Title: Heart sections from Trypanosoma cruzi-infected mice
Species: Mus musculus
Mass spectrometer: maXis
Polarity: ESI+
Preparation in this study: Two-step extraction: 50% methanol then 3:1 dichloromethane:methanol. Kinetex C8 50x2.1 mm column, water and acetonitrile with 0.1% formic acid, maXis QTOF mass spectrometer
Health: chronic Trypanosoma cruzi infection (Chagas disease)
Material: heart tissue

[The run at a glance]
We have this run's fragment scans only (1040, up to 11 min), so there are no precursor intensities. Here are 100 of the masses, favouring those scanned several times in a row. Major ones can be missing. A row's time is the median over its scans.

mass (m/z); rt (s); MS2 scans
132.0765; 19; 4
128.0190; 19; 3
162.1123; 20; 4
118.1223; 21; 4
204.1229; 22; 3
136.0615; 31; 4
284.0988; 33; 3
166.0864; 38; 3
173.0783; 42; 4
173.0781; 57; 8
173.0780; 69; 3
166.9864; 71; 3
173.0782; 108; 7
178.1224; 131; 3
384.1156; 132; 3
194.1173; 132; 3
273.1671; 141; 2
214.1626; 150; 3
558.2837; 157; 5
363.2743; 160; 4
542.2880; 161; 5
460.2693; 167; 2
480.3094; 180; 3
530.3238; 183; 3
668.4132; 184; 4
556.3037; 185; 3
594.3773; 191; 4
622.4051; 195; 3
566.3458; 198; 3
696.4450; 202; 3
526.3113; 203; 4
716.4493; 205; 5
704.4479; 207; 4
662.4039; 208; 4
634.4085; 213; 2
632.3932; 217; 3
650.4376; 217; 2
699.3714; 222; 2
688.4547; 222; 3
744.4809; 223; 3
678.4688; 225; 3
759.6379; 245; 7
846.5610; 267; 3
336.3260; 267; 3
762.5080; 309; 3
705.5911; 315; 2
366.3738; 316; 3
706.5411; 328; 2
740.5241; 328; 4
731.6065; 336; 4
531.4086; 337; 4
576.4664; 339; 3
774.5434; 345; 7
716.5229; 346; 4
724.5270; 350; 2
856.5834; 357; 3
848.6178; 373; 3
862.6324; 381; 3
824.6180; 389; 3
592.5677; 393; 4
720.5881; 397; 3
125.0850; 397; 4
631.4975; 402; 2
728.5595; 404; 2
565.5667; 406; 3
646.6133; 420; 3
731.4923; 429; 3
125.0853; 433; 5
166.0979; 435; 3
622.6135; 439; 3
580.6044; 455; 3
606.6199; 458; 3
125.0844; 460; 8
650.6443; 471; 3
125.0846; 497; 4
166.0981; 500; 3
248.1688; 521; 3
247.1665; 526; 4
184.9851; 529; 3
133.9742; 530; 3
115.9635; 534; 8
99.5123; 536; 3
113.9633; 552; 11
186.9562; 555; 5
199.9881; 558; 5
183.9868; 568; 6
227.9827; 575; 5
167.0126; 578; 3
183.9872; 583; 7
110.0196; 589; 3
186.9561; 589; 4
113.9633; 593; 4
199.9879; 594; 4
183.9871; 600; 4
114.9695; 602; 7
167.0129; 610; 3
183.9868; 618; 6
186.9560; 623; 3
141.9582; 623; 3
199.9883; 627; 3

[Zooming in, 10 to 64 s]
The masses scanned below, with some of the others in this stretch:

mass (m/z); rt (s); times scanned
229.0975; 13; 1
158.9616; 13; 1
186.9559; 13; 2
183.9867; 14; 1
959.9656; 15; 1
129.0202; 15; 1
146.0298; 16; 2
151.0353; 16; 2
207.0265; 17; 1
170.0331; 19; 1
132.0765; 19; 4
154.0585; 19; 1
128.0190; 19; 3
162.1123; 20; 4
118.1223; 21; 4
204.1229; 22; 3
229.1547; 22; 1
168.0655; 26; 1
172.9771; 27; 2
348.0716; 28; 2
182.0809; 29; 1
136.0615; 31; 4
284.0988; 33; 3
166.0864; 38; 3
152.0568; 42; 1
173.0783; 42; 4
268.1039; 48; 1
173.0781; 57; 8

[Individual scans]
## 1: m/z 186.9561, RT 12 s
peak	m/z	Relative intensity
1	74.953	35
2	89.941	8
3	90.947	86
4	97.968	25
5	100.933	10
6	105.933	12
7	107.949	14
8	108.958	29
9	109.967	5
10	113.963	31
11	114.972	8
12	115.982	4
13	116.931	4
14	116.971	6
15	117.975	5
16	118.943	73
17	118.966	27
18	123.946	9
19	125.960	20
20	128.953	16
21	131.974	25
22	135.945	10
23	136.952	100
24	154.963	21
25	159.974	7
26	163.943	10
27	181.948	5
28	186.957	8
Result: Likely inorganic or metal-containing ion.

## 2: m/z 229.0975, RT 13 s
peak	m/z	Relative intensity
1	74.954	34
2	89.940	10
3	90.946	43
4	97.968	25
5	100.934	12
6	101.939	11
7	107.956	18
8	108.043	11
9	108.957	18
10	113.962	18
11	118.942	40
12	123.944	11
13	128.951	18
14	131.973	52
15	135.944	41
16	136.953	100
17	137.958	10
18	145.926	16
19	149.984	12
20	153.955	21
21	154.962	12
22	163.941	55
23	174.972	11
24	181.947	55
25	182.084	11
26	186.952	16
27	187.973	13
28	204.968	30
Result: Likely inorganic or metal-containing ion.

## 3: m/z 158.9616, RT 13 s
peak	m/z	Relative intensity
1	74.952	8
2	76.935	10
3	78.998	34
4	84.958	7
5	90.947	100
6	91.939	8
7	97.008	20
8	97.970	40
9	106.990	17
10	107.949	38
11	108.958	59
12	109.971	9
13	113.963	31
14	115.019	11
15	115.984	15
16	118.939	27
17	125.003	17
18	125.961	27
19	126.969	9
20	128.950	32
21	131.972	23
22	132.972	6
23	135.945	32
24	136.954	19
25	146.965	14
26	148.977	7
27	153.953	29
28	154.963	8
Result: Likely salt cluster ion.

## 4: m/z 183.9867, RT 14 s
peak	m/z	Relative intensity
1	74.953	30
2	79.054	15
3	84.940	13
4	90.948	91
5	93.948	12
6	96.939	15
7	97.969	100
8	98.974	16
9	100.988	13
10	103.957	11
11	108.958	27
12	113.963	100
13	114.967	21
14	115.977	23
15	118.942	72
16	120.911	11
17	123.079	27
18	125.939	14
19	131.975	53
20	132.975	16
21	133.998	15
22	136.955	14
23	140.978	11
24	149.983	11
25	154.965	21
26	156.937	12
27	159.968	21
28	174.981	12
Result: Likely inorganic or metal-containing ion.

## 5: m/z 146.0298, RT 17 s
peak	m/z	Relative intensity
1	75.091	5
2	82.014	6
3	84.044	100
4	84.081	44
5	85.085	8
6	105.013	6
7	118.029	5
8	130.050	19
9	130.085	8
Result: No confident formula. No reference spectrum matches.

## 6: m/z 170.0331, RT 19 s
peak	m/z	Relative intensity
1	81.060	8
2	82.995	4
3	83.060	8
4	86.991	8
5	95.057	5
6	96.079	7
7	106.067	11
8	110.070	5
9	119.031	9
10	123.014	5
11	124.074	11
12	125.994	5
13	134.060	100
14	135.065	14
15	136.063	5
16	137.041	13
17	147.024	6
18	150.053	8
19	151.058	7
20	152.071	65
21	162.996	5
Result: Tentative composition C4H9KN3O2+. This ion alone may not settle the call. Some main peaks are unassigned, so the spectrum may be mixed.

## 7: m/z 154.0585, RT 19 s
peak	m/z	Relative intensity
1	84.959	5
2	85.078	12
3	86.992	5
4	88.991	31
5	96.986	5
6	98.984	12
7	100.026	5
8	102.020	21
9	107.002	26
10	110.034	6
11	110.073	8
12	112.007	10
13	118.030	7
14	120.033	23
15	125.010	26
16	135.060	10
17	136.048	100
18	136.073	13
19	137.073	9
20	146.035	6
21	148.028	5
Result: Likely formula C4H9N3O2 ([M+Na]+, ion C4H9N3NaO2+). Some main peaks are unassigned, so the spectrum may be mixed.

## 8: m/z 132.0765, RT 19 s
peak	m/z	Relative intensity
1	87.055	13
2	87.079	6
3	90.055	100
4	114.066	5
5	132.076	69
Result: Comes out with scan 7, and the two masses fit one molecule, C4H9N3O2, as [M+Na]+ there and [M+H]+ here. [M+H]+ of C4H9N3O2, probably Creatine, CN(CC(=O)O)C(=N)N. Class: Carboxylic acids and derivatives.
Chance of each structure for C4H9N3O2 [M+H]+: Creatine, CN(CC(=O)O)C(=N)N (0.86); none of these (0.14)
Fragment ions: m/z 87.055 C3H7N2O+ (loss of CH3NO); m/z 90.055 C3H8NO2+ (loss of CH2N2); m/z 114.066 C4H8N3O+ (loss of H2O); m/z 132.076 precursor

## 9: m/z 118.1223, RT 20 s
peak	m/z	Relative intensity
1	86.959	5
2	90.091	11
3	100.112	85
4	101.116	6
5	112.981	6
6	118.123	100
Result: [M+H]+ of C6H15NO; best candidate, uncertain: N,N-Diethylethanolamine, CCN(CC)CCO.
Chance of each structure for C6H15NO [M+H]+: N,N-Diethylethanolamine, CCN(CC)CCO (0.59); none of these (0.41)
Fragment ions: m/z 90.091 C4H12NO+ (loss of C2H4); m/z 100.112 C6H14N+ (loss of H2O); m/z 118.123 precursor

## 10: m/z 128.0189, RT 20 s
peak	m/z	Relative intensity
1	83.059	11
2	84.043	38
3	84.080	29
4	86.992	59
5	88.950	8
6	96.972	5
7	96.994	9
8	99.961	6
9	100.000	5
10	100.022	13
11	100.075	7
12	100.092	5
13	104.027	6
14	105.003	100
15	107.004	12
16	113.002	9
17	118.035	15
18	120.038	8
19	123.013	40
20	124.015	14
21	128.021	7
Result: Reads as magnesium adduct ion (MgC3H6NO3+). A better scan would help confirm this.

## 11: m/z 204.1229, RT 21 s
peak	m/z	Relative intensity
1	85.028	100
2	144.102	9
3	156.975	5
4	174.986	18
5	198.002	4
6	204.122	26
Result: Ion formula C9H18NO4+; adduct and structure open. A better scan would help confirm this.
Fragment ions: m/z 85.028 C4H5O2+ (loss of C5H13NO2); m/z 144.102 C7H14NO2+ (loss of C2H4O2); m/z 204.122 precursor

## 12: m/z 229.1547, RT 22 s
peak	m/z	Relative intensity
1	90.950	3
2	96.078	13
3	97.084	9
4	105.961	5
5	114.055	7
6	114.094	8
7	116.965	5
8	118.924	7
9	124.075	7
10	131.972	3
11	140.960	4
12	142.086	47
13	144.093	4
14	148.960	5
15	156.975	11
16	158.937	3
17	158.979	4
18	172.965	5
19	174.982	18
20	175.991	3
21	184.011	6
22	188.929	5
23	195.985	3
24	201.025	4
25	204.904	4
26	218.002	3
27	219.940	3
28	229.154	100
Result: Tentative composition C11H21N2O3+.

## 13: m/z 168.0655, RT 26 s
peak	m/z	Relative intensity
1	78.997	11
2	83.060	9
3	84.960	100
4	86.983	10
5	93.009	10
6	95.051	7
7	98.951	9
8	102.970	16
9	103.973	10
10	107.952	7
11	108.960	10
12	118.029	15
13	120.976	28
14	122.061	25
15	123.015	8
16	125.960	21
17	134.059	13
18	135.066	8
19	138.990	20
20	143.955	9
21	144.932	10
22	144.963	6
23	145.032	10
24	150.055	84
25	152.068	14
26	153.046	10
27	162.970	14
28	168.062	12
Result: Likely formula C8H9NO3 ([M+H]+, ion C8H10NO3+). Some main peaks are unassigned, so the spectrum may be mixed.

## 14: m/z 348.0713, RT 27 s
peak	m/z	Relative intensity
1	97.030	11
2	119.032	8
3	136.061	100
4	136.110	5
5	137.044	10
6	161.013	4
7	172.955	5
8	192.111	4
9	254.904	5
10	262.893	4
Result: Likely adenosine 5'-monophosphate, Nc1ncnc2c1ncn2C1OC(COP(=O)(O)O)C(O)C1O or a close isomer (C10H14N5O7P, [M+H]+).
Chance of each structure for C10H14N5O7P [M+H]+: adenosine 5'-monophosphate, Nc1ncnc2c1ncn2C1OC(COP(=O)(O)O)C(O)C1O (0.26); 2'-Adenylic acid, Nc1ncnc2c1ncn2C1OC(CO)C(O)C1OP(=O)(O)O (0.10); N=c1ncn(C2OC(COP(=O)(O)O)C(O)C2O)c2nc[nH]c12 (0.05); Alpha-adenosine monophosphate, Nc1ncnc2ncn(C3OC(COP(=O)(O)O)C(O)C3O)c12 (0.04); 3'-AMP, Nc1ncnc2c1ncn2C1OC(CO)C(OP(=O)(O)O)C1O (0.03); none of these (0.52)
Fragment ions: m/z 136.061 C5H6N5+

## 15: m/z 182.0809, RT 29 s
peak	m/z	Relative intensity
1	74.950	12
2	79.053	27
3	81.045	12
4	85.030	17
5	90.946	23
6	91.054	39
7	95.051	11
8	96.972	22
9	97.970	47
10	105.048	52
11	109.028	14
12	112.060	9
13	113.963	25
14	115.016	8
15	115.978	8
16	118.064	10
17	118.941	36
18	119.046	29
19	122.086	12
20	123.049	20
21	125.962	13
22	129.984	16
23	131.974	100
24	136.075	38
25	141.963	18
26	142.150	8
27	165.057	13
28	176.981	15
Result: Likely formula C9H11NO3 ([M+H]+, ion C9H12NO3+). Some main peaks are unassigned, so the spectrum may be mixed.

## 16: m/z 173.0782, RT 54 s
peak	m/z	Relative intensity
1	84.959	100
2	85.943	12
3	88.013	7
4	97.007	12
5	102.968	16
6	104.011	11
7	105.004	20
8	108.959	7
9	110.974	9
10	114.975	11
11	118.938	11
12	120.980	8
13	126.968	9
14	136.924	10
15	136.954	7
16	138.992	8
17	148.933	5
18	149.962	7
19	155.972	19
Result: Likely inorganic or metal-containing ion. A better scan would help confirm this.

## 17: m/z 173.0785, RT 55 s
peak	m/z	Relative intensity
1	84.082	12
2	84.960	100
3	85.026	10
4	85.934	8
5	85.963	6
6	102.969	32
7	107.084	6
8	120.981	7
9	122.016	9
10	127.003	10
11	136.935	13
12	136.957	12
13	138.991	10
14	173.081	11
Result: Likely inorganic or metal-containing ion. A better scan would help confirm this.

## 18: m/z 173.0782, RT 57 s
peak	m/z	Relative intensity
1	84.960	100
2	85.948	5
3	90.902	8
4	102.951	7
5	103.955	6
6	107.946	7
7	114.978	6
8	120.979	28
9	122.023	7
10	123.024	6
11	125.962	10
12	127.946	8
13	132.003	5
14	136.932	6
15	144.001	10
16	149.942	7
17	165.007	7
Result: Likely inorganic or metal-containing ion. A better scan would help confirm this.

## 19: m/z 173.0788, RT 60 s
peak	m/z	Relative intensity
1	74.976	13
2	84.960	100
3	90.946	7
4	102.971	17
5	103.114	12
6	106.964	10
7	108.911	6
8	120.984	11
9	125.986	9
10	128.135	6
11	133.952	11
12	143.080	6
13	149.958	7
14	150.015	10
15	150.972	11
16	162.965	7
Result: Likely inorganic or metal-containing ion. A better scan would help confirm this.

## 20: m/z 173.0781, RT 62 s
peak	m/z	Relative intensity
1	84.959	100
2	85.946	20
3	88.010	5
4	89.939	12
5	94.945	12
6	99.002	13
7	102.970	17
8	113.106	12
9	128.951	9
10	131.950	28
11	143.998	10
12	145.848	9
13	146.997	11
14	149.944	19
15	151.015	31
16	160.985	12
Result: Likely inorganic or metal-containing ion. A better scan would help confirm this.

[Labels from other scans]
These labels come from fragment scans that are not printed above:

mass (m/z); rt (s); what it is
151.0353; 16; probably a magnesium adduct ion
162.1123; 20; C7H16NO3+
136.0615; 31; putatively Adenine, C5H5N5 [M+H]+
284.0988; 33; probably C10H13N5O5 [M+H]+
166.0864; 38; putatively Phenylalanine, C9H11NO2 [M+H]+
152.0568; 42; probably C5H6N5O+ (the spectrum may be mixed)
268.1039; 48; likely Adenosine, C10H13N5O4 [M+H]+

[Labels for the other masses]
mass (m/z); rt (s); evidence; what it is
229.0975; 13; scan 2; probably an inorganic or metal-containing ion
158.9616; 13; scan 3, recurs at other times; probably a salt cluster ion (perhaps background, or a peak's tail)
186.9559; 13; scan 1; probably an inorganic or metal-containing ion
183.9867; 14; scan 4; probably an inorganic or metal-containing ion
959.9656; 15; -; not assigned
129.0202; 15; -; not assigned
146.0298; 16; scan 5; not assigned
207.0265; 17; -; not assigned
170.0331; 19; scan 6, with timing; probably [M+K]+ of the molecule that gives 132.0765 (likely Creatine)
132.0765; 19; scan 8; likely Creatine, C4H9N3O2 [M+H]+
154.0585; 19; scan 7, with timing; probably [M+Na]+ of the molecule that gives 132.0765 (likely Creatine)
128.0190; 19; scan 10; probably a magnesium adduct ion
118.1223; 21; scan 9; tentatively N,N-Diethylethanolamine, C6H15NO [M+H]+, usually a lab contaminant
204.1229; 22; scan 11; probably C9H18NO4+
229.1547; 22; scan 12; tentatively C11H21N2O3+
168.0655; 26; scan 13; probably C8H9NO3 [M+H]+ (the spectrum may be mixed)
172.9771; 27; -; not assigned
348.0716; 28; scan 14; likely adenosine 5'-monophosphate or an isomer, C10H14N5O7P [M+H]+
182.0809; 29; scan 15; probably C9H11NO3 [M+H]+ (the spectrum may be mixed)
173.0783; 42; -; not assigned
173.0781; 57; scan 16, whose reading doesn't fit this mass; not assigned

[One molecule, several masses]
- At 19 s, 3 masses probably come from one molecule, likely Creatine (C4H9N3O2): 132.0765 [M+H]+, 154.0585 [M+Na]+ and 170.0331 [M+K]+.